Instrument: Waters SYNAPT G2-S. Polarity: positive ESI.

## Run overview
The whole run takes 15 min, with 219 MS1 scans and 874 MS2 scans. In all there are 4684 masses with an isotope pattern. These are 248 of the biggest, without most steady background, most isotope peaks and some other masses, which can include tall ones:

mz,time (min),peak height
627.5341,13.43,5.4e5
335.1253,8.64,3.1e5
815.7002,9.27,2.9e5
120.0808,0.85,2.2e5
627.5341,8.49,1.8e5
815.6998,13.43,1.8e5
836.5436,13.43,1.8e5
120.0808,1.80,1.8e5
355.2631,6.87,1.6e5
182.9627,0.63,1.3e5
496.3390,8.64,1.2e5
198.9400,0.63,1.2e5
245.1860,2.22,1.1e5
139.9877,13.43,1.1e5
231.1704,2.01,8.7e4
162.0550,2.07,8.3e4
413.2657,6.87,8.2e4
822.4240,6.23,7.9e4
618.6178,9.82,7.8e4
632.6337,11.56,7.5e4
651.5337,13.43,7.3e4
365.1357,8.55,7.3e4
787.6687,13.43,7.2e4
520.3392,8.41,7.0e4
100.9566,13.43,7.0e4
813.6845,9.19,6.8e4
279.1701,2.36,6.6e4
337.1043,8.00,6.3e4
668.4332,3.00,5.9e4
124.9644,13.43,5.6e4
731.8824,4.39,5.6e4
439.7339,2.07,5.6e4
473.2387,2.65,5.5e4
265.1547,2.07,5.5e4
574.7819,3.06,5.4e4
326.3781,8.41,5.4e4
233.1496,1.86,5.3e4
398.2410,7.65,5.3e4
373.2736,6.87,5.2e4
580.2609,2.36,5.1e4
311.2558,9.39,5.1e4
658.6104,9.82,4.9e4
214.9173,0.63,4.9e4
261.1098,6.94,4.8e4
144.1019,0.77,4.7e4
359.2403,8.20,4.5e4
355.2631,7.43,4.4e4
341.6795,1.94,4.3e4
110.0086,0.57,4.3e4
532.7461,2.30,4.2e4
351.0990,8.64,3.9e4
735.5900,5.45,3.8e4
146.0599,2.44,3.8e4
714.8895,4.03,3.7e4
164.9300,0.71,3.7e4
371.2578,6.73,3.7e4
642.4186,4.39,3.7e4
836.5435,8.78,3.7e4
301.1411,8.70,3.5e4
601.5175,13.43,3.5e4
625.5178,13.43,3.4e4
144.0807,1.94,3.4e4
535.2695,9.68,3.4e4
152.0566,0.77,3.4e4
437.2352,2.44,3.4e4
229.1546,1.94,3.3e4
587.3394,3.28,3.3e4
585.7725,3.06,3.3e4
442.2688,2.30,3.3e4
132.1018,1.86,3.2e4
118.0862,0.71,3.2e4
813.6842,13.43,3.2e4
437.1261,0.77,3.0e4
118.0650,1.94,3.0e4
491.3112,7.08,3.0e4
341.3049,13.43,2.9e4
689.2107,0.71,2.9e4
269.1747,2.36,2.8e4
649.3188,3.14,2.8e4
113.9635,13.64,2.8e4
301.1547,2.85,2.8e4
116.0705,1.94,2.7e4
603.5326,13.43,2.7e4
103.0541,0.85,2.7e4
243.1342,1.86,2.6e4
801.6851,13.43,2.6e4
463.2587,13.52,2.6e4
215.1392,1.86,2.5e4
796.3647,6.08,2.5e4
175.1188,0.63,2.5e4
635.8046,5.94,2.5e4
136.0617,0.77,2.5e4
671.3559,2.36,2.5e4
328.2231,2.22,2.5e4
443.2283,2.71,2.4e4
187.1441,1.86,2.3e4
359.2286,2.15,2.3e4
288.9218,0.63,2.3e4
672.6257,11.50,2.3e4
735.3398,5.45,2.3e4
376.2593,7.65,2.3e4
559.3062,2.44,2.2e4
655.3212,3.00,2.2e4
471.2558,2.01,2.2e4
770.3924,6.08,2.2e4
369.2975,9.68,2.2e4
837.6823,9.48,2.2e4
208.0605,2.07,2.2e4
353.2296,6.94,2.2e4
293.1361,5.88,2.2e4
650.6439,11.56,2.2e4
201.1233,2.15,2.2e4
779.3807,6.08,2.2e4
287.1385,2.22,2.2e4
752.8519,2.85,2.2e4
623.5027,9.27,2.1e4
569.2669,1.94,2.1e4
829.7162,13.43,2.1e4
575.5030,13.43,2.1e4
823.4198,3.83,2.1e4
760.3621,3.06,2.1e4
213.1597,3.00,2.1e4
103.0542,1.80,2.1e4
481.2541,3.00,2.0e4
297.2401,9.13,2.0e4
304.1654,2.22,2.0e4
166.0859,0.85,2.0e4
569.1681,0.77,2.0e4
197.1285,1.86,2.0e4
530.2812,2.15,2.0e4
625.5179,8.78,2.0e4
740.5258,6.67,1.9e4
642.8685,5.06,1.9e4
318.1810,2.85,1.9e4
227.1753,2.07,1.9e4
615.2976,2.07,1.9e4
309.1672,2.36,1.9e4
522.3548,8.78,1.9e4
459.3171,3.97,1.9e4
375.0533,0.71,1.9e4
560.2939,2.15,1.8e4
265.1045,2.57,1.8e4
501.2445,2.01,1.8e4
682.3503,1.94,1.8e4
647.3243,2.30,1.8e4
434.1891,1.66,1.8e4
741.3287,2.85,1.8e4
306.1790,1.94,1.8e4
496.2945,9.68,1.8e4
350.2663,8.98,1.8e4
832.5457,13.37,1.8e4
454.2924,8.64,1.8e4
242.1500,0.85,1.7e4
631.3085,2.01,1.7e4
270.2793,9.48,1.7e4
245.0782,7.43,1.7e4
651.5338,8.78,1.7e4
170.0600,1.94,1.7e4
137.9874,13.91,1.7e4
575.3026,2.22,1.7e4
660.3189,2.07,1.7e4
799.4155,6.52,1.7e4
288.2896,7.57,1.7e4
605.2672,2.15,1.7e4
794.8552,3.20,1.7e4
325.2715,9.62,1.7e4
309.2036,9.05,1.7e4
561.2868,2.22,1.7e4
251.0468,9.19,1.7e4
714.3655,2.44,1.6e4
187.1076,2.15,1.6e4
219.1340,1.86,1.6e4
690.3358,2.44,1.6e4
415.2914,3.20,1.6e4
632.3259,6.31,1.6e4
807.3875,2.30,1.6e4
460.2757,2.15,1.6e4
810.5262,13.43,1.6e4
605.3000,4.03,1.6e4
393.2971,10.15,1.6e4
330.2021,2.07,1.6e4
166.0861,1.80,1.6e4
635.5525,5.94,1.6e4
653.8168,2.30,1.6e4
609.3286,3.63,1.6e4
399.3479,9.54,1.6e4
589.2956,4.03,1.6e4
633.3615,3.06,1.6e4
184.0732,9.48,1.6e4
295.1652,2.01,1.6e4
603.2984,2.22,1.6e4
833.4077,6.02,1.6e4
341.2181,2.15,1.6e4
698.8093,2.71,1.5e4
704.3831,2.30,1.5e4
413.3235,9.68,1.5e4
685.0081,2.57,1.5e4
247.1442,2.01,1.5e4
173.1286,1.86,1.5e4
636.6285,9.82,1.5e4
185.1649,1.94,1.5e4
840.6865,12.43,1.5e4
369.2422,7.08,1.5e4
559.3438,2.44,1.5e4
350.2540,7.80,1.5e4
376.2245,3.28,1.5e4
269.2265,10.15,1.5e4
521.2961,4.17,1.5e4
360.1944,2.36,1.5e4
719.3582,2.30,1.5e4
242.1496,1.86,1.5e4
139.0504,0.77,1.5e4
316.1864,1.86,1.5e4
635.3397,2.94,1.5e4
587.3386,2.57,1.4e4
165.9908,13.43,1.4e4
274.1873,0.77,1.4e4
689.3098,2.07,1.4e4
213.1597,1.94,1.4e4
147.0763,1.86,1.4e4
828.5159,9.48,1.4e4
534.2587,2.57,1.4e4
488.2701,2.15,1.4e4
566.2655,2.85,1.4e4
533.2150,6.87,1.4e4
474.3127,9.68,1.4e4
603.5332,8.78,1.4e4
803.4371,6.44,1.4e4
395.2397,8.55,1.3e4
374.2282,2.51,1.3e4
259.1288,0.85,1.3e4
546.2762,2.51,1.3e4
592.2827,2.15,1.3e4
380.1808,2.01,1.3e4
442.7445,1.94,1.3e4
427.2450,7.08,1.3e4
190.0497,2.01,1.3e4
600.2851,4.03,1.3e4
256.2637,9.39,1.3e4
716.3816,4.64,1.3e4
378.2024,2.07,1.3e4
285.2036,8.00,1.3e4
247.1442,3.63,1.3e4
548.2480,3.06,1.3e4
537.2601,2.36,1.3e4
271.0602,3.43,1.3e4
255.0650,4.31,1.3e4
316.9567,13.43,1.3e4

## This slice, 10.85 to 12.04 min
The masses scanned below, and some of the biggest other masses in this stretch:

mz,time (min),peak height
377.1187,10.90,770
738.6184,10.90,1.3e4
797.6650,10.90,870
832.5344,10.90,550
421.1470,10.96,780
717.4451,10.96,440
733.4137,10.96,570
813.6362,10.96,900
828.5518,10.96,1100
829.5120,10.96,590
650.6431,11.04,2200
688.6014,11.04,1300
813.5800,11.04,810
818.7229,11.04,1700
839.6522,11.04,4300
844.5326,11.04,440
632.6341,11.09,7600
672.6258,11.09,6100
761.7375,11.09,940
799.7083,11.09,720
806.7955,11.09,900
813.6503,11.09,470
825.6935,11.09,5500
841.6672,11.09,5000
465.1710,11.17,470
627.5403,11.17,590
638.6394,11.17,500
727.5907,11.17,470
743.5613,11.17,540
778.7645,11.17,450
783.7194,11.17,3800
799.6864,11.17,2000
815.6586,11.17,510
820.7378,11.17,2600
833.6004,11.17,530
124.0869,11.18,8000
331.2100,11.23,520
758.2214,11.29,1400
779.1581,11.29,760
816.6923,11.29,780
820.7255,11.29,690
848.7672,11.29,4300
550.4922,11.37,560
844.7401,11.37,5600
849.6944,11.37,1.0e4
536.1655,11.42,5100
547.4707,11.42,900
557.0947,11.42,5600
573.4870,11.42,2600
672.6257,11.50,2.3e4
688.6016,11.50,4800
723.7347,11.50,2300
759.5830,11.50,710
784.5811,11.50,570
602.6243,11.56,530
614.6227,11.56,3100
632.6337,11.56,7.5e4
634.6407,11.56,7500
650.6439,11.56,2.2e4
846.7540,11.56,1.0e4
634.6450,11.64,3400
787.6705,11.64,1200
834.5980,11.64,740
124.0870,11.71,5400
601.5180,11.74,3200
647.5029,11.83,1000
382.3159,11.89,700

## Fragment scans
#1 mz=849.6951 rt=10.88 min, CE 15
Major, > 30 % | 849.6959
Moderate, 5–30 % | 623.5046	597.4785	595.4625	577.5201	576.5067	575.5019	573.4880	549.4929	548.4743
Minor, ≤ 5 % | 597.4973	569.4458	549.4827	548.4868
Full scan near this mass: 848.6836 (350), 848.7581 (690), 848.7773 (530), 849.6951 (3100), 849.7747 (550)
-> Tentative composition C53H94NaO6+.
Peak formulas, by exact mass: m/z 549.4827 C33H66NaO4+; m/z 549.4929 C35H65O4+; m/z 849.6959 C53H94NaO6+ (precursor)

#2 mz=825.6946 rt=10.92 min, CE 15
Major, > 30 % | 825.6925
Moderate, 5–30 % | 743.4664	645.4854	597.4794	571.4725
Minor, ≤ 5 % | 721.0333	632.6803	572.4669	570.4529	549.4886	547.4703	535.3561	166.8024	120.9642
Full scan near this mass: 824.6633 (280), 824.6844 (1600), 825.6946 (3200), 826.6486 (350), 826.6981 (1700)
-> Tentative composition C51H94NaO6+. This spectrum alone may not be enough to confirm it.

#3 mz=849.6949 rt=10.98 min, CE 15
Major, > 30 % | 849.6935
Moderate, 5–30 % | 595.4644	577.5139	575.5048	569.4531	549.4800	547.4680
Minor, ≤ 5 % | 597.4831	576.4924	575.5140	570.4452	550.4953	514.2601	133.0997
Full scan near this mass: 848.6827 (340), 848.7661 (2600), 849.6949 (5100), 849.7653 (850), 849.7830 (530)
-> Tentative composition C53H94NaO6+.

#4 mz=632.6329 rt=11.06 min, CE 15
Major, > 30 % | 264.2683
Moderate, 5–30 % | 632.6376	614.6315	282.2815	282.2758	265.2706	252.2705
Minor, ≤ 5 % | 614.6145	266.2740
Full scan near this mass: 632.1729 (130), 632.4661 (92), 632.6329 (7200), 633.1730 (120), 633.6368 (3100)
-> Lipid: Cer 18:1;O2/24:0 (C42H83NO3, [M+H-H2O]+).
Peak formulas, by exact mass: m/z 252.2705 C17H34N+; m/z 264.2683 C18H34N+; m/z 282.2815 C18H36NO+; m/z 632.6376 C42H82NO2+ (precursor)

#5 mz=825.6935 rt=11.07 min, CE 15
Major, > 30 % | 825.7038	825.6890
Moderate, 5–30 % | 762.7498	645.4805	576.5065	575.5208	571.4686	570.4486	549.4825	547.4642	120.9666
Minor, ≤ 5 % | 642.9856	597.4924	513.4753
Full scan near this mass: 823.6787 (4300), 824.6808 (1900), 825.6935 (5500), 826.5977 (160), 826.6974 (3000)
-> Tentative composition C51H94NaO6+. This spectrum alone may not be enough to confirm it.

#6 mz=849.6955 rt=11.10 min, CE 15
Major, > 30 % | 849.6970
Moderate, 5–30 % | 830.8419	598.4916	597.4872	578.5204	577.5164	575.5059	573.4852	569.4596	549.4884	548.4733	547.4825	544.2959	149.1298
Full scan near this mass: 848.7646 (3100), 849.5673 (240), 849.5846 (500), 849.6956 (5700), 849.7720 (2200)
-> Tentative composition C53H94NaO6+.

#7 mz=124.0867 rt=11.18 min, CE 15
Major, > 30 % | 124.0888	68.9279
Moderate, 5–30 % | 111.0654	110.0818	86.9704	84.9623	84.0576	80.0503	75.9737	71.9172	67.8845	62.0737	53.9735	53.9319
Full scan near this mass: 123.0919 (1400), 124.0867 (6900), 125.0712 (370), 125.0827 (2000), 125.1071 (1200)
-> No confident match or formula.

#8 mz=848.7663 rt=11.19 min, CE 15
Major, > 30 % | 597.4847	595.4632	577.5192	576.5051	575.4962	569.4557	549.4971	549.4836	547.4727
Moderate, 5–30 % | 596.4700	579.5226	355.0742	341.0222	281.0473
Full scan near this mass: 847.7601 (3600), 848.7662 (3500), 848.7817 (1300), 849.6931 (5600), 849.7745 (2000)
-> Tentative composition C53H102NO6+.

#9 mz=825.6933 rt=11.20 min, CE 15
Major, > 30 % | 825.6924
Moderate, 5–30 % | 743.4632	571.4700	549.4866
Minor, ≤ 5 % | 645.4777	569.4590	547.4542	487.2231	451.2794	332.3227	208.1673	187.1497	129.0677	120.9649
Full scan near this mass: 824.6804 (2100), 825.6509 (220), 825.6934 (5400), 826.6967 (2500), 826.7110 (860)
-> Tentative composition C51H94NaO6+. This spectrum alone may not be enough to confirm it.

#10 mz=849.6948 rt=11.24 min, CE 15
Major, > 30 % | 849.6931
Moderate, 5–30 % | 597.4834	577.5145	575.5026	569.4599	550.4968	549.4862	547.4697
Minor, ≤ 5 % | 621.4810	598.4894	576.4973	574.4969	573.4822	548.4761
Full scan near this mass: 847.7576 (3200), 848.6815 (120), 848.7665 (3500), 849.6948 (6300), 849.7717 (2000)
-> Tentative composition C53H94NaO6+.
Peak formulas, by exact mass: m/z 569.4599 C37H61O4+; m/z 573.4822 C35H66NaO4+; m/z 621.4810 C39H66NaO4+; m/z 849.6931 C53H94NaO6+ (precursor)

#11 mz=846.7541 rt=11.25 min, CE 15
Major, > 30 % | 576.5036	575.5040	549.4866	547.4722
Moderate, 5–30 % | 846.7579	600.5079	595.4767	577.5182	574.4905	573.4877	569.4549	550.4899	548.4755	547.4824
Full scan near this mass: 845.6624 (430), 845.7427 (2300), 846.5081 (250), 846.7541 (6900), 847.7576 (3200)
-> The ion is C53H100NO6+. Class: Glycerolipids.
Peak formulas, by exact mass: m/z 547.4722 C35H63O4+; m/z 549.4866 C35H65O4+; m/z 573.4877 C37H65O4+; m/z 575.5040 C37H67O4+; m/z 576.5036 C36H66NO4+; m/z 577.5182 C37H69O4+; m/z 846.7579 C53H100NO6+ (precursor)

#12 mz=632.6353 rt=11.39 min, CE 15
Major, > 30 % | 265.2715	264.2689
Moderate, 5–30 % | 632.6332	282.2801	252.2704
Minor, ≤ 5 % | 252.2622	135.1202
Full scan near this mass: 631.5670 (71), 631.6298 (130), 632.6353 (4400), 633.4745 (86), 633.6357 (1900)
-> The fragments point to ceramide: Cer 18:1;O2/24:0, C42H83NO3, [M+H-H2O]+.
Peak formulas, by exact mass: m/z 252.2704 C17H34N+; m/z 264.2689 C18H34N+; m/z 282.2801 C18H36NO+; m/z 632.6332 C42H82NO2+ (precursor)

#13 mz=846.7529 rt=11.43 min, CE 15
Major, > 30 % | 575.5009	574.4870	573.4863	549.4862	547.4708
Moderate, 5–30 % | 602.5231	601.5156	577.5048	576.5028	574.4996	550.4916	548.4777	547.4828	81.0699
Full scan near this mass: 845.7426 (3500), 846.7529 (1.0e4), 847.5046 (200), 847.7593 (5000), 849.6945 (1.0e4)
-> The ion is C53H100NO6+. Class: Glycerolipids.
Peak formulas, by exact mass: m/z 81.0699 C6H9+; m/z 547.4708 C35H63O4+; m/z 549.4862 C35H65O4+; m/z 573.4863 C37H65O4+; m/z 574.4870 C36H64NO4+; m/z 574.4996 C33H68NO6+; m/z 575.5009 C37H67O4+; m/z 601.5156 C39H69O4+

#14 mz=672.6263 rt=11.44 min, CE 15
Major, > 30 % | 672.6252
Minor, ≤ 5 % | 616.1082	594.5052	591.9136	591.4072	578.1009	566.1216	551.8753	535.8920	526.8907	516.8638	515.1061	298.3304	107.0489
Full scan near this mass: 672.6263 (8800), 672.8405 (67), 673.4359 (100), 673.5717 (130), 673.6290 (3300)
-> The ion is C42H83NNaO3+. This ion alone may not settle the call.

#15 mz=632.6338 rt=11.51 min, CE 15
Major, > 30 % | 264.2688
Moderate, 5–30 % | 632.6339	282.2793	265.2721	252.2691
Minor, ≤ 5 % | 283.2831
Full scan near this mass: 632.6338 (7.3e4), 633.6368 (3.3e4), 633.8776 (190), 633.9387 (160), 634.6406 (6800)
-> The ion is C42H82NO2+. Class: Sphingolipids.
Peak formulas, by exact mass: m/z 252.2691 C17H34N+; m/z 264.2688 C18H34N+; m/z 282.2793 C18H36NO+; m/z 632.6339 C42H82NO2+ (precursor)

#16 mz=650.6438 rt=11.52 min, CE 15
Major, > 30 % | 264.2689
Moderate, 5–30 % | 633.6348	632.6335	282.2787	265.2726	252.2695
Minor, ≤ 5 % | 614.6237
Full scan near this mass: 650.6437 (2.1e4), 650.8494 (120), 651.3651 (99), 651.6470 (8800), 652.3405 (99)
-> Elutes with scan 12, and the two masses fit one molecule, C42H83NO3, as [M+H-H2O]+ there and [M+H]+ here. Lipid: Cer 18:1;O2/24:0 (C42H83NO3, [M+H]+).
Peak formulas, by exact mass: m/z 252.2695 C17H34N+; m/z 264.2689 C18H34N+; m/z 282.2787 C18H36NO+; m/z 614.6237 C42H80NO+ loss of 2 H2O; m/z 632.6335 C42H82NO2+ loss of H2O

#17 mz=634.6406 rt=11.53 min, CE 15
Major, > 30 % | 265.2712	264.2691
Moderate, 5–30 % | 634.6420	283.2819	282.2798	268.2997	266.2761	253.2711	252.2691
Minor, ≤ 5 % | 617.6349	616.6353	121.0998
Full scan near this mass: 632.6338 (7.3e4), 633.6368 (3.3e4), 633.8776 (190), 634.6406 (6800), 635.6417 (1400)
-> Tentative composition C42H82NO2+. The selected precursor is its M+2 isotope peak.

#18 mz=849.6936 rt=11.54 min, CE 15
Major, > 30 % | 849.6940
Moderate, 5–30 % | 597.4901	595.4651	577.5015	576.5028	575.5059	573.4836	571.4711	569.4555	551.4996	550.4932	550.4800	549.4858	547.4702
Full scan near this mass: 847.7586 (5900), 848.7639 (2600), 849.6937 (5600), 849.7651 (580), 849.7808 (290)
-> Tentative composition C53H94NaO6+.
Peak formulas, by exact mass: m/z 577.5015 C40H65O2+; m/z 595.4651 C37H64NaO4+; m/z 849.6940 C53H94NaO6+ (precursor)

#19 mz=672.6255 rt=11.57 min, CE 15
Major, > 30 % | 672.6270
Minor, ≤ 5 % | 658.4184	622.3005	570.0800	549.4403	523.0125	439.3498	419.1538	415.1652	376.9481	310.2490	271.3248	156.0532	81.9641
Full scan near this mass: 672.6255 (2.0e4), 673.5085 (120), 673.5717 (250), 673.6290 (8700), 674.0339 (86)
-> The ion is C42H83NNaO3+. This ion alone may not settle the call.

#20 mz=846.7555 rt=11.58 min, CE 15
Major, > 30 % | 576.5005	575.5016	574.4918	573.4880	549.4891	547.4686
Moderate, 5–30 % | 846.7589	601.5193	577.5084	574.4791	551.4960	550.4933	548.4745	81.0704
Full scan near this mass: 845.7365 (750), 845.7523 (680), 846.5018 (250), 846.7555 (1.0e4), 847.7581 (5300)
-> The ion is C53H100NO6+. Class: Glycerolipids.
Peak formulas, by exact mass: m/z 81.0704 C6H9+; m/z 547.4686 C35H63O4+; m/z 549.4891 C35H65O4+; m/z 573.4880 C37H65O4+; m/z 574.4791 C36H64NO4+; m/z 575.5016 C37H67O4+; m/z 576.5005 C36H66NO4+; m/z 601.5193 C39H69O4+; m/z 846.7589 C53H100NO6+ (precursor)

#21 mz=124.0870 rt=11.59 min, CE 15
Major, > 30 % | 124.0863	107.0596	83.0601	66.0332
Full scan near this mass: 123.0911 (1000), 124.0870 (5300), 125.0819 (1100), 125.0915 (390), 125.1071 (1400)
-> The ion is C6H10N3+. Class: Diazines.
Peak formulas, by exact mass: m/z 66.0332 C4H4N+ loss of C2H6N2; m/z 83.0601 C4H7N2+ loss of C2H3N; m/z 107.0596 C6H7N2+ loss of NH3; m/z 124.0863 C6H10N3+ (precursor)

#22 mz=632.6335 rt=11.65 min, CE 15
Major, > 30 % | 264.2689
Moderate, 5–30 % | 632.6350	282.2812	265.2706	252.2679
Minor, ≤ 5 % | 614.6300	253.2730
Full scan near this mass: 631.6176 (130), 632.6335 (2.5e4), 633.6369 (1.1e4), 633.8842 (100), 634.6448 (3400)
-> The ion is C42H82NO2+. Class: Sphingolipids.
Peak formulas, by exact mass: m/z 252.2679 C17H34N+; m/z 264.2689 C18H34N+; m/z 282.2812 C18H36NO+; m/z 632.6350 C42H82NO2+ (precursor)

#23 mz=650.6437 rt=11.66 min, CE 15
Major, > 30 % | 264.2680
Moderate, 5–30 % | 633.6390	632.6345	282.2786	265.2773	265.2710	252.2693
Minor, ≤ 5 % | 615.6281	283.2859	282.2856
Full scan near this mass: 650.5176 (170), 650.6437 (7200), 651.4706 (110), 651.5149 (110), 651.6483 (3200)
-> This mass peaks at the same time as that of scan 12, and together they fit one molecule, C42H83NO3, as [M+H-H2O]+ there and [M+H]+ here. ceramide; Cer 18:1;O2/24:0; C42H83NO3; [M+H]+. Double-bond positions are not determined.
Peak formulas, by exact mass: m/z 252.2693 C17H34N+; m/z 264.2680 C18H34N+; m/z 282.2786 C18H36NO+; m/z 632.6345 C42H82NO2+ loss of H2O

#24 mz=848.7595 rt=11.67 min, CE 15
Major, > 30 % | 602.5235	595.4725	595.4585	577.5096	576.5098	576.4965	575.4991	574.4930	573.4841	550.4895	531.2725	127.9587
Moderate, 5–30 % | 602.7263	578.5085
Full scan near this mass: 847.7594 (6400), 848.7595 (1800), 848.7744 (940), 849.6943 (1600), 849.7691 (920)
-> Tentative composition C53H100NO6+. The selected precursor is its M+2 isotope peak. The spectrum may be mixed.

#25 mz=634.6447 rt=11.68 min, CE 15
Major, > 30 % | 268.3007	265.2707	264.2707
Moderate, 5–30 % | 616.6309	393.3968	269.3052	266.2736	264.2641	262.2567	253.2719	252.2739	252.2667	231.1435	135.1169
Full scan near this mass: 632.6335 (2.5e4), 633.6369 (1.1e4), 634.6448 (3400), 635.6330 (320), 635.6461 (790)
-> Neutral losses: H2O to 616.6309.

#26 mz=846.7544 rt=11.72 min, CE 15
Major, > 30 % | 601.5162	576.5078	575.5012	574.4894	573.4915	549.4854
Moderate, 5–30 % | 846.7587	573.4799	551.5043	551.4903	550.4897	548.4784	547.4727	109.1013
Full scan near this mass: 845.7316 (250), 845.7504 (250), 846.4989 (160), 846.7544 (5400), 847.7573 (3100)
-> The ion is C53H100NO6+. Class: Glycerolipids.
Peak formulas, by exact mass: m/z 109.1013 C8H13+; m/z 547.4727 C35H63O4+; m/z 549.4854 C35H65O4+; m/z 551.5043 C35H67O4+; m/z 573.4915 C37H65O4+; m/z 575.5012 C37H67O4+; m/z 601.5162 C39H69O4+; m/z 846.7587 C53H100NO6+ (precursor)

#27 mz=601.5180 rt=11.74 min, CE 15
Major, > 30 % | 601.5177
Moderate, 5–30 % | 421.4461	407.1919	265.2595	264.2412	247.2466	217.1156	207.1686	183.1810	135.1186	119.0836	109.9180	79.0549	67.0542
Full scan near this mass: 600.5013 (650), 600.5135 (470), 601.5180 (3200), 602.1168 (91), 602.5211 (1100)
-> Tentative composition C39H69O4+.

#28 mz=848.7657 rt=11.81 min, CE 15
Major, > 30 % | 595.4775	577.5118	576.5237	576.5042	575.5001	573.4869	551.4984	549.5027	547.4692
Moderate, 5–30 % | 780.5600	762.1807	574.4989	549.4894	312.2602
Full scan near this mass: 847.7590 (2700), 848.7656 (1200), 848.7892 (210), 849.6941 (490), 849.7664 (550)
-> Tentative composition C53H100NO6+. The selected precursor is its M+2 isotope peak.

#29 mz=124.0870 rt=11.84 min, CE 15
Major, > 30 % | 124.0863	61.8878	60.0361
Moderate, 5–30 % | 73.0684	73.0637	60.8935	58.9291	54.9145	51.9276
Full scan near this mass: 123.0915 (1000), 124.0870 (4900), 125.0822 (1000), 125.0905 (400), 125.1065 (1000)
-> Tentative composition C6H10N3+. This scan alone may not settle the call. Much of the strong signal is not assigned to this ion.

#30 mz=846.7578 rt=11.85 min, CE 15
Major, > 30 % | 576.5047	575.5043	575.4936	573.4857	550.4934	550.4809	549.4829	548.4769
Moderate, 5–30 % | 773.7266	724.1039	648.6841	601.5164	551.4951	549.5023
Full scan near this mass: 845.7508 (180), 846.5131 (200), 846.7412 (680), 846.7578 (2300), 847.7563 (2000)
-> The ion is C53H100NO6+. Class: Glycerolipids.
Peak formulas, by exact mass: m/z 549.4829 C35H65O4+; m/z 550.4809 C34H64NO4+; m/z 573.4857 C37H65O4+; m/z 575.5043 C37H67O4+; m/z 601.5164 C39H69O4+

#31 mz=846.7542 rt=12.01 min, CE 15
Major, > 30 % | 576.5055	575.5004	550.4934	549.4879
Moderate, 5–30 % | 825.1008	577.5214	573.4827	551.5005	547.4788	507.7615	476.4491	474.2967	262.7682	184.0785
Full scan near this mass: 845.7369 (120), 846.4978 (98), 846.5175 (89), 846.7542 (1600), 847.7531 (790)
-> The ion is C53H100NO6+. Class: Glycerolipids.
Peak formulas, by exact mass: m/z 476.4491 C31H58NO2+; m/z 549.4879 C35H65O4+; m/z 551.5005 C35H67O4+; m/z 573.4827 C37H65O4+; m/z 575.5004 C37H67O4+; m/z 577.5214 C37H69O4+

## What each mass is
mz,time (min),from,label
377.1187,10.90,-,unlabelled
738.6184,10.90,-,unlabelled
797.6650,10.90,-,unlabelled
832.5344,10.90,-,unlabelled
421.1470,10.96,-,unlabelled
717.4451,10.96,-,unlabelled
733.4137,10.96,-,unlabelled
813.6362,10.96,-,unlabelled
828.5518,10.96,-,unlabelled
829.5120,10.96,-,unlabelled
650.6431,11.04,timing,probably [M+H]+ of the molecule that gives 632.6341 (Cer 18:1;O2/24:0)
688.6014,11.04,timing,probably [M+K]+ of the molecule that gives 632.6341 (Cer 18:1;O2/24:0)
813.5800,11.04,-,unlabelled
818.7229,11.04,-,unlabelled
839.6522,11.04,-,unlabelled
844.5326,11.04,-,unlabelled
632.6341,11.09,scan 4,"Cer 18:1;O2/24:0, C42H83NO3 [M+H-H2O]+"
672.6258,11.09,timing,probably [M+Na]+ of the molecule that gives 632.6341 (Cer 18:1;O2/24:0)
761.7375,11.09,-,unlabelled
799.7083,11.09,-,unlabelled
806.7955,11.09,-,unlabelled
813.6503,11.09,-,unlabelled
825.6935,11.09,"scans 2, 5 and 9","tentatively C51H94NaO6+, which with 820.7378 and 841.6672 fits [M+Na]+ of C51H94O6"
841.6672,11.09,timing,probably [M+K]+ of the molecule that gives 825.6935 (tentatively C51H94O6)
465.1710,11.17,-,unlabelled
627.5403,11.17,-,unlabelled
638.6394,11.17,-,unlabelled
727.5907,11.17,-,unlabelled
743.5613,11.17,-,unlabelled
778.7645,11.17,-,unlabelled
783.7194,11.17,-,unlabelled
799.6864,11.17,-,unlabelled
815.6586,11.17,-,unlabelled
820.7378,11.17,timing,probably [M+NH4]+ of the molecule that gives 825.6935 (tentatively C51H94O6)
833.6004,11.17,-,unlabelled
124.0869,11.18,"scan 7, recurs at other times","unlabelled (perhaps background, or a peak's tail)"
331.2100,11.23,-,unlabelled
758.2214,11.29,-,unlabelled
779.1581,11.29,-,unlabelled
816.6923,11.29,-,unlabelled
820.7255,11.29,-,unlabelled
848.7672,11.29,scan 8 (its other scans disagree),tentatively C53H102NO6+
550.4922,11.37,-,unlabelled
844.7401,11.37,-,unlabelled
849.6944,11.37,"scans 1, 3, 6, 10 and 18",tentatively C53H94NaO6+
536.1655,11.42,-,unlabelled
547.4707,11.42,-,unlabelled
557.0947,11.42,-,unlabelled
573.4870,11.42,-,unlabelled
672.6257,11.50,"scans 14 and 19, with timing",probably [M+Na]+ of the molecule that gives 650.6439 (Cer 18:1;O2/24:0)
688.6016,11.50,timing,probably [M+K]+ of the molecule that gives 650.6439 (Cer 18:1;O2/24:0)
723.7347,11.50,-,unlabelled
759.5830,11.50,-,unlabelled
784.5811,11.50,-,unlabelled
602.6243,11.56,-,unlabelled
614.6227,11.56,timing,probably [M+H-2H2O]+ of the molecule that gives 650.6439 (Cer 18:1;O2/24:0)
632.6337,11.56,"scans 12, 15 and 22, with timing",probably [M+H-H2O]+ of the molecule that gives 650.6439 (Cer 18:1;O2/24:0)
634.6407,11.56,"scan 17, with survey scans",probably an isotope peak of 632.6337
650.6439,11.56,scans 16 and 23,"Cer 18:1;O2/24:0, C42H83NO3 [M+H]+"
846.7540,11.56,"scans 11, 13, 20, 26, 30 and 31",C53H100NO6+
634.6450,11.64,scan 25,unlabelled
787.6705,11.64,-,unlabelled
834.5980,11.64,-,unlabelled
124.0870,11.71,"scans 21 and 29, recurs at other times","C6H10N3+ (perhaps background, or a peak's tail)"
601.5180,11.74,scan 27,tentatively C39H69O4+
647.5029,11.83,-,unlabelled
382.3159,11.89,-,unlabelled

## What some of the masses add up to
- At 11.09 min, 4 masses probably come from one molecule, Cer 18:1;O2/24:0 (C42H83NO3): 632.6341 [M+H-H2O]+, 650.6431 [M+H]+, 672.6258 [M+Na]+ and 688.6014 [M+K]+.
- At 11.09 min, 3 masses probably come from one molecule, C51H94O6: 825.6935 [M+Na]+, 820.7378 [M+NH4]+ and 841.6672 [M+K]+.
- At 11.56 min, 5 masses probably come from one molecule, Cer 18:1;O2/24:0 (C42H83NO3): 650.6439 [M+H]+, 672.6257 [M+Na]+, 688.6016 [M+K]+, 632.6337 [M+H-H2O]+ and 614.6227 [M+H-2H2O]+.